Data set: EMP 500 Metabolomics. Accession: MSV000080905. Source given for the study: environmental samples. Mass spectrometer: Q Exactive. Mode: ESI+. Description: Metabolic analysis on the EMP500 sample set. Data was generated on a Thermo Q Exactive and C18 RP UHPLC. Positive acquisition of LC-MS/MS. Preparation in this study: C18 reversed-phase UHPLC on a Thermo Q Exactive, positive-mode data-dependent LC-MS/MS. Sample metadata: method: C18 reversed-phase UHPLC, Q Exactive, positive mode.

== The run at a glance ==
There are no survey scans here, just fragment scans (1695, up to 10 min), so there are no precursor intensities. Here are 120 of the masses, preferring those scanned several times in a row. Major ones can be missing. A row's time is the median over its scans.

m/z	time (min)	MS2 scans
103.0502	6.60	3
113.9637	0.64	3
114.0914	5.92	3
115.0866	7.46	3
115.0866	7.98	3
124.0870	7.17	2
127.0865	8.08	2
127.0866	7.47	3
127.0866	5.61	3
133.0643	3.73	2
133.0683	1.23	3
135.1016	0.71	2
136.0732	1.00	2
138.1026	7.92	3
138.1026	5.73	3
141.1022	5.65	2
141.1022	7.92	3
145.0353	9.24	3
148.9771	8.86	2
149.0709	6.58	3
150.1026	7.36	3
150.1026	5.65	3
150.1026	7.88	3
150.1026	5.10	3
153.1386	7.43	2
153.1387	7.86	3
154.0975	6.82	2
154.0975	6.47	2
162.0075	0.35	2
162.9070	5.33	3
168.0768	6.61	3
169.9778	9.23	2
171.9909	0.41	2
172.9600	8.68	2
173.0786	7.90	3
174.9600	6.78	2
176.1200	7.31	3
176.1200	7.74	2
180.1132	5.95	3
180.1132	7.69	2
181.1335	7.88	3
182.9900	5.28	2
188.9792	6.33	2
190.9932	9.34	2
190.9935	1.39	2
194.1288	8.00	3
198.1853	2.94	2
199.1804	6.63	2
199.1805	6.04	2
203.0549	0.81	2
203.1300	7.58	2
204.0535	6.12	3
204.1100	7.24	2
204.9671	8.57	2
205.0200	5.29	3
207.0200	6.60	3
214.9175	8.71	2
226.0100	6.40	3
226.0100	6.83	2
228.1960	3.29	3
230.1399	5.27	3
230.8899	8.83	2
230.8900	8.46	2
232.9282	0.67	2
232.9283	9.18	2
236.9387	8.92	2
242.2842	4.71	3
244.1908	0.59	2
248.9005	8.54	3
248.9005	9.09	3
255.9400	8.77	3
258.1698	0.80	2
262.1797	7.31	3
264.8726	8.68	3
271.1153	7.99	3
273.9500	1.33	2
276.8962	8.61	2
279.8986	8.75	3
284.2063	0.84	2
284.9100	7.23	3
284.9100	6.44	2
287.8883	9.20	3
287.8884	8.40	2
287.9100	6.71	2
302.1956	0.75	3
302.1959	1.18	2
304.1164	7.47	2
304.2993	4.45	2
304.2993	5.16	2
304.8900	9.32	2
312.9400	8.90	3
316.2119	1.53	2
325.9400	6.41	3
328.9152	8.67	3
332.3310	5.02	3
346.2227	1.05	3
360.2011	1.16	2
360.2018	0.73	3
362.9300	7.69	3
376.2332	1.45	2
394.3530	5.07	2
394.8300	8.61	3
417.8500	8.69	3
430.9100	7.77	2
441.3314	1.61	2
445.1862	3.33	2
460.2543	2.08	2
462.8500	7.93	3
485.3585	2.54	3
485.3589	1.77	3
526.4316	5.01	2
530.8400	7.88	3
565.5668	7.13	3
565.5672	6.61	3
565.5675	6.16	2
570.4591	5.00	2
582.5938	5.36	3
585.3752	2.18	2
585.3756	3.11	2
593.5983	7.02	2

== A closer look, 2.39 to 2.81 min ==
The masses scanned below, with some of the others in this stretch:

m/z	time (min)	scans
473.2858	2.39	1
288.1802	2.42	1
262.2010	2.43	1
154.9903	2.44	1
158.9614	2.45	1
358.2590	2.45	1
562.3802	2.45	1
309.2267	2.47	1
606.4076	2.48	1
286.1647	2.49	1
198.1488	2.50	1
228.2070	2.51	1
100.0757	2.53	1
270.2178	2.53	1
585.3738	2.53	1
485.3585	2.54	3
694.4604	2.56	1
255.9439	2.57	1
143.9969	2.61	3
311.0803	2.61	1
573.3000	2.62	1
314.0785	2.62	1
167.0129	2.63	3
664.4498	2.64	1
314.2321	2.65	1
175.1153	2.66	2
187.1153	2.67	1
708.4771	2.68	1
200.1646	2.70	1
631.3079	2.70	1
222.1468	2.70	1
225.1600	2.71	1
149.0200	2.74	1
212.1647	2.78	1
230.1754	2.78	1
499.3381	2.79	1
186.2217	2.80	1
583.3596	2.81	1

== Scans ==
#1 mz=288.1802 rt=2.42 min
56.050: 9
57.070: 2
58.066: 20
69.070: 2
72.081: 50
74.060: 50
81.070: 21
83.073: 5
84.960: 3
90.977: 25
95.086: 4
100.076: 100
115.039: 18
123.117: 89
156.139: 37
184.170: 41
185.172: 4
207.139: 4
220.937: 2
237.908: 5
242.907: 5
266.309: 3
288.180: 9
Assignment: Likely COC(=O)CCC(=O)OC1CC(C)(C)N(O)C(C)(C)C1 (C14H25NO5, [M+H]+). Estimated probability 0.72.
Chance of each structure for C14H25NO5 [M+H]+:
  COC(=O)CCC(=O)OC1CC(C)(C)N(O)C(C)(C)C1 (72%)
  not listed (28%)
Fragment ions:
  288.180 = precursor
  207.139 = C13H19O2+
  184.170 = C11H22NO+
  156.139 = C9H18NO+ from *C1CC(C)(C)N(O)C(C)(C)C1
  123.117 = C9H15+
  115.039 = C5H7O3+ from *C(=O)CCC(=O)OC
  100.076 = C5H10NO+
  95.086 = C7H11+
  81.070 = C6H9+
  74.060 = C3H8NO+
  72.081 = C4H10N+
  58.066 = C3H8N+
  56.050 = C3H6N+

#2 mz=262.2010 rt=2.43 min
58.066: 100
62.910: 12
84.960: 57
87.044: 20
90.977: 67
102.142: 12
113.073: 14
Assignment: Tentative composition C13H28NO4+. This scan alone may not settle the call.

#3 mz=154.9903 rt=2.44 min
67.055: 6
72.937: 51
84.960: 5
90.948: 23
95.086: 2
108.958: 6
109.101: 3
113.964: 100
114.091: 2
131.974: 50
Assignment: Reads as inorganic or metal-containing ion. Estimated probability 0.80.

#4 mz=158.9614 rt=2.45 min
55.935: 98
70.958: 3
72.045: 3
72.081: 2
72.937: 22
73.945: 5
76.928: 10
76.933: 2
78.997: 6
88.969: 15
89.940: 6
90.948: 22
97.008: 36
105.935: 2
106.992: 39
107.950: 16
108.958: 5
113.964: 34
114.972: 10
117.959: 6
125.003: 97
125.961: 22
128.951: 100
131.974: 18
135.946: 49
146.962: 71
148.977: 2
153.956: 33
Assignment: Reads as salt cluster ion. Estimated probability 0.80.

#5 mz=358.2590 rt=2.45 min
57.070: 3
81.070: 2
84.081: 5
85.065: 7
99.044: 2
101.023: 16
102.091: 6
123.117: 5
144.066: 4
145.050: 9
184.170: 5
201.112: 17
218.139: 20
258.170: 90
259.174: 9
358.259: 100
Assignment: Composition C19H36NO5+; not identified further. Estimated probability 0.99.
Fragment ions:
  358.259 = precursor
  258.170 = C13H24NO4+
  218.139 = C10H20NO4+
  201.112 = C10H17O4+
  184.170 = C11H22NO+
  145.050 = C6H9O4+
  144.066 = C6H10NO3+
  123.117 = C9H15+
  102.091 = C5H12NO+
  101.023 = C4H5O3+
  85.065 = C5H9O+
  84.081 = C5H10N+

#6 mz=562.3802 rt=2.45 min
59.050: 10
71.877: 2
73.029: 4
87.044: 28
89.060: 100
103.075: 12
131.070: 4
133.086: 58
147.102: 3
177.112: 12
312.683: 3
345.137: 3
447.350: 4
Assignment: Ion C25H56NO12+, likely [M+NH4]+ of C25H52O12; structure open. Estimated probability 0.99. Class: Organooxygen compounds.
Chance of each structure for C25H52O12 [M+NH4]+:
  CC(C)OCCOCCOCCOCCOCCOCCOCCOCCOCCOCCOCCO (6%)
  CCOCCOCCOCCOCCOCCOCCOCCOCCOCCOCCOCCOC (5%)
  CC(COCCOCCOCCOCCOCCO)OCC(C)OCC(C)OCCOCCOCCO (in silico) (4%)
  not listed (85%)
Fragment ions:
  177.112 = C8H17O4+
  133.086 = C6H13O3+
  131.070 = C6H11O3+
  103.075 = C5H11O2+
  89.060 = C4H9O2+
  87.044 = C4H7O2+
  73.029 = C3H5O2+
  59.050 = C3H7O+

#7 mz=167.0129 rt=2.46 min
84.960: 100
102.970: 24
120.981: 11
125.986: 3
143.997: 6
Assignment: Probably not a sample metabolite as such: calcium adduct ion, CaC5H7N2O2+. Estimated probability 0.89.

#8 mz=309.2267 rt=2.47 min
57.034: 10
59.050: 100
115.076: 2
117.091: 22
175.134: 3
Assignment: Ion C15H33O6+, likely [M+H]+ of C15H32O6; structure open. Estimated probability 1.00. Class: Organooxygen compounds.
Chance of each structure for C15H32O6 [M+H]+:
  PPG (5), CC(O)COC(C)COC(C)COC(C)COC(C)CO (28%)
  CC(O)COCC(C)OC(C)COCC(C)OC(C)CO (8%)
  CC(O)COC(C)COCC(C)OCC(C)OCC(C)O (4%)
  OCCCOCCCOCCCOCCCOCCCO (3%)
  not listed (57%)
Fragment ions:
  117.091 = C6H13O2+
  59.050 = C3H7O+
  57.034 = C3H5O+

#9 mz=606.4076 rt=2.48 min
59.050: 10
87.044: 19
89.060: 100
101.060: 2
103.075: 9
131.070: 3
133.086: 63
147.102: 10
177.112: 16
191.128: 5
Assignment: Ion C27H60NO13+, likely [M+NH4]+ of C27H56O13; structure open. Estimated probability 0.99.
Fragment ions:
  191.128 = C9H19O4+
  177.112 = C8H17O4+
  147.102 = C7H15O3+
  133.086 = C6H13O3+
  103.075 = C5H11O2+
  89.060 = C4H9O2+
  87.044 = C4H7O2+
  59.050 = C3H7O+

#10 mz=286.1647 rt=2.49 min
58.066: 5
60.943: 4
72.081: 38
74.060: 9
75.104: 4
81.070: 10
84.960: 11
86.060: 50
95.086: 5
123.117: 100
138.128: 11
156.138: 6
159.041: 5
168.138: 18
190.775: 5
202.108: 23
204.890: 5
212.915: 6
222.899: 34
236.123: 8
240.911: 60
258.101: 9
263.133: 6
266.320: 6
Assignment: Ion C14H24NO5+, likely [M+H]+ of C14H23NO5; structure open. Estimated probability 0.82.
Fragment ions:
  202.108 = C9H16NO4+
  168.138 = C10H18NO+
  156.138 = C9H18NO+
  138.128 = C9H16N+
  123.117 = C9H15+
  95.086 = C7H11+
  86.060 = C4H8NO+
  81.070 = C6H9+
  74.060 = C3H8NO+
  72.081 = C4H10N+
  58.066 = C3H8N+

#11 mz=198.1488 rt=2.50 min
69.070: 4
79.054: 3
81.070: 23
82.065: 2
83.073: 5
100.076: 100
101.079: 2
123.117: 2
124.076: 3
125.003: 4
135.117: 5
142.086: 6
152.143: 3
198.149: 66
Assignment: Composition C11H20NO2+; not identified further. Estimated probability 0.95.
Fragment ions:
  198.149 = precursor
  142.086 = C7H12NO2+
  135.117 = C10H15+
  100.076 = C5H10NO+
  81.070 = C6H9+

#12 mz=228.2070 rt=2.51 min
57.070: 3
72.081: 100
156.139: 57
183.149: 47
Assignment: Composition C12H26N3O+; not identified further. Estimated probability 0.92.
Fragment ions:
  183.149 = C10H19N2O+
  156.139 = C9H18NO+
  72.081 = C4H10N+

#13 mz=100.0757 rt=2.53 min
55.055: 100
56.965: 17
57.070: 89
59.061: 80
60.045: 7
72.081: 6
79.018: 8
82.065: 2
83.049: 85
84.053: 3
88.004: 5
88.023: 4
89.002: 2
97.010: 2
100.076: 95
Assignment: Composition C5H10NO+; not identified further. Estimated probability 1.00.
Fragment ions:
  100.076 = precursor
  83.049 = C5H7O+
  72.081 = C4H10N+
  60.045 = C2H6NO+
  57.070 = C4H9+
  55.055 = C4H7+

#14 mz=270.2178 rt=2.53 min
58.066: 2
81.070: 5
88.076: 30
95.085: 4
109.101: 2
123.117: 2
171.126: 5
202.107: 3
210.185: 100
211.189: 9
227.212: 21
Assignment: Ion C14H28N3O2+, likely [M+H]+ of C14H27N3O2; structure open. Estimated probability 0.87.
Fragment ions:
  227.212 = C13H27N2O+
  210.185 = C13H24NO+
  95.085 = C7H11+
  88.076 = C4H10NO+
  81.070 = C6H9+

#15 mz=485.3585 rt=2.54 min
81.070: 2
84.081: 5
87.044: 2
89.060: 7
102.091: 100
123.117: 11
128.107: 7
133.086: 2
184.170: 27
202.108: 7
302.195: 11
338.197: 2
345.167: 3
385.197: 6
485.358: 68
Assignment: Likely CC1(C)CC(OC(=O)CCC(=O)OC2CC(C)(C)N(CCO)C(C)(C)C2)CC(C)(C)N1CCO (C26H48N2O6, [M+H]+). Estimated probability 0.70. Class: Piperidines.
Chance of each structure for C26H48N2O6 [M+H]+:
  CC1(C)CC(OC(=O)CCC(=O)OC2CC(C)(C)N(CCO)C(C)(C)C2)CC(C)(C)N1CCO (70%)
  CCON1C(C)(C)CC(OC(=O)CCC(=O)OC2CC(C)(C)N(OCC)C(C)(C)C2)CC1(C)C (4%)
  not listed (26%)
Fragment ions:
  485.358 = precursor
  302.195 = C15H28NO5+ from *OC(=O)CCC(=O)OC1CC(C)(C)N(CCO)C(C)(C)C1
  202.108 = C9H16NO4+
  184.170 = C11H22NO+ from *C1CC(C)(C)N(CCO)C(C)(C)C1
  128.107 = C7H14NO+
  123.117 = C9H15+
  102.091 = C5H12NO+
  84.081 = C5H10N+ tetrahydropyridinium (piperidine type)

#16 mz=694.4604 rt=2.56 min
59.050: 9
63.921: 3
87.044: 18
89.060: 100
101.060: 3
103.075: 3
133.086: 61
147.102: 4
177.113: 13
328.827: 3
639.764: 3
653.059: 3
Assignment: Ion C31H68NO15+, likely [M+NH4]+ of C31H64O15; structure open. Estimated probability 0.85. Class: Organooxygen compounds.
Fragment ions:
  177.113 = C8H17O4+
  147.102 = C7H15O3+
  133.086 = C6H13O3+
  89.060 = C4H9O2+
  87.044 = C4H7O2+
  59.050 = C3H7O+

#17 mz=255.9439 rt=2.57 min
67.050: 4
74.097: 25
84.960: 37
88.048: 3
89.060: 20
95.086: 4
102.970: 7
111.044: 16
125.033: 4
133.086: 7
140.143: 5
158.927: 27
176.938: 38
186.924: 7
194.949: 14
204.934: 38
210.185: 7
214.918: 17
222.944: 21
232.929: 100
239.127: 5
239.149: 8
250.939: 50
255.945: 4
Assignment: Reads as inorganic or metal-containing ion. Estimated probability 0.80.

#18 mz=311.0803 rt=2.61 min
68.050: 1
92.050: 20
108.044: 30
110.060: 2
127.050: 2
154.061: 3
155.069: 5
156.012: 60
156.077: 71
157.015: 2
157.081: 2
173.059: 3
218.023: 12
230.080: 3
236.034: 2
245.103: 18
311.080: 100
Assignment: Neutral formula C12H14N4O4S ([M+H]+); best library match Sulfadimethoxine, SMILES COc1cc(NS(=O)(=O)c2ccc(N)cc2)nc(OC)n1. The spectrum does not separate it from Sulfadoxine (COc1ncnc(NS(=O)(=O)c2ccc(N)cc2)c1OC).
Fragment ions:
  311.080 = precursor
  245.103 = C12H13N4O2+
  218.023 = C6H8N3O4S+
  156.077 = C6H10N3O2+
  156.012 = C6H6NO2S+
  154.061 = C6H8N3O2+
  127.050 = C5H7N2O2+
  110.060 = C6H8NO+
  108.044 = C6H6NO+
  92.050 = C6H6N+

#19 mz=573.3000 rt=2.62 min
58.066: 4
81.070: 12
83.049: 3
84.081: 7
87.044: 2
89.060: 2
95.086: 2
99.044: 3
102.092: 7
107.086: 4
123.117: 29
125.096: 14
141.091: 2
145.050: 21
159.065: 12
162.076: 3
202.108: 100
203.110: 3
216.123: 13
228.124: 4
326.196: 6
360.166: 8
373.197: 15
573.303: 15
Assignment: By mass alone: 123.117 C9H15+, 102.092 C5H12NO+, 84.081 C5H10N+, 81.070 C6H9+.

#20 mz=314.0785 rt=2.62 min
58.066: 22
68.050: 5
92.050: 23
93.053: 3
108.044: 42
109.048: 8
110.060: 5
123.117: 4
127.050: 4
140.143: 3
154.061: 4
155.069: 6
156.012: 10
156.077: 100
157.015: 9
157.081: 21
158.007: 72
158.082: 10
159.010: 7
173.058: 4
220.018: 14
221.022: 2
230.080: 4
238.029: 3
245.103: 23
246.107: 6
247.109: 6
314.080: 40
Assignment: By mass alone: 92.050 C6H6N+, 58.066 C3H8N+.

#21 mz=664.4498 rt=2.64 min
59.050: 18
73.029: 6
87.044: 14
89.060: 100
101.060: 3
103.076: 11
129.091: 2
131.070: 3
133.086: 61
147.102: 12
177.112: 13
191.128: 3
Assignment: Ion C30H66NO14+, likely [M+NH4]+ of C30H62O14; structure open. Estimated probability 0.97. Class: Organooxygen compounds.
Fragment ions:
  177.112 = C8H17O4+
  147.102 = C7H15O3+
  133.086 = C6H13O3+
  103.076 = C5H11O2+
  89.060 = C4H9O2+
  87.044 = C4H7O2+
  73.029 = C3H5O2+
  59.050 = C3H7O+

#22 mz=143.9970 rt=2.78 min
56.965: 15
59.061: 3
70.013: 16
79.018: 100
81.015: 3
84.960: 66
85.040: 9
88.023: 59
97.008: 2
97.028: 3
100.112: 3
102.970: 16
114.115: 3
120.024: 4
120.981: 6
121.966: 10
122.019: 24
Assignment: By mass alone: 79.018 C5H3O+.

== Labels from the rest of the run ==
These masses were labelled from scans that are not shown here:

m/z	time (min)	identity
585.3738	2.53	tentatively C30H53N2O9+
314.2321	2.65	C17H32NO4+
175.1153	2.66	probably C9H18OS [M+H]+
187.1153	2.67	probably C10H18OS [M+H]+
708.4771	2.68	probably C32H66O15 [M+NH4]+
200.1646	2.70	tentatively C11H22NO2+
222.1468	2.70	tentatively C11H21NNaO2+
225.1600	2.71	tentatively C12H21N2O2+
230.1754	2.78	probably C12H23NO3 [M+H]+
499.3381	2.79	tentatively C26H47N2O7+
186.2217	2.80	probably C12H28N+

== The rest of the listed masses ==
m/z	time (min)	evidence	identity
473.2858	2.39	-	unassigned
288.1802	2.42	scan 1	likely COC(=O)CCC(=O)OC1CC(C)(C)N(O)C(C)(C)C1, C14H25NO5 [M+H]+, usually a lab contaminant
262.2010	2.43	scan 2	tentatively C13H28NO4+
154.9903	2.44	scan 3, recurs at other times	probably an inorganic or metal-containing ion (perhaps background, or a peak's tail)
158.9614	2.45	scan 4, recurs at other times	probably a salt cluster ion (perhaps background, or a peak's tail)
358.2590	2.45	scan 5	C19H36NO5+
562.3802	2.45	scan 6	probably C25H52O12 [M+NH4]+
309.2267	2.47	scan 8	probably C15H32O6 [M+H]+
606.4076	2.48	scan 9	probably C27H56O13 [M+NH4]+
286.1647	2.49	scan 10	probably C14H23NO5 [M+H]+
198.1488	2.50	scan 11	C11H20NO2+
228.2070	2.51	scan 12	C12H26N3O+
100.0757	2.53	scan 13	C5H10NO+
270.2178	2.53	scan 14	probably C14H27N3O2 [M+H]+
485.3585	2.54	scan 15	likely CC1(C)CC(OC(=O)CCC(=O)OC2CC(C)(C)N(CCO)C(C)(C)C2)CC(C)(C)N1CCO, C26H48N2O6 [M+H]+, usually a lab contaminant
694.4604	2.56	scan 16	probably C31H64O15 [M+NH4]+
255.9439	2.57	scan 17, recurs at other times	probably an inorganic or metal-containing ion (perhaps background, or a peak's tail)
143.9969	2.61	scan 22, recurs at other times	unassigned (perhaps background, or a peak's tail)
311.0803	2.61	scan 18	putatively Sulfadimethoxine or an isomer, C12H14N4O4S [M+H]+, often an added standard
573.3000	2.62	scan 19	unassigned
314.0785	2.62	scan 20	unassigned
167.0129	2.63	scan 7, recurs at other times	probably a calcium adduct ion (perhaps background, or a peak's tail)
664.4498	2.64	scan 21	probably C30H62O14 [M+NH4]+
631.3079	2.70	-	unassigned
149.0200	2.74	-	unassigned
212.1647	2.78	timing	probably [M+H-H2O]+ of the molecule that gives 230.1754 (C12H23NO3)
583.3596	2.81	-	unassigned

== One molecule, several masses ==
- At 2.78 min, 2 masses probably come from one molecule, C12H23NO3: 230.1754 [M+H]+ and 212.1647 [M+H-H2O]+.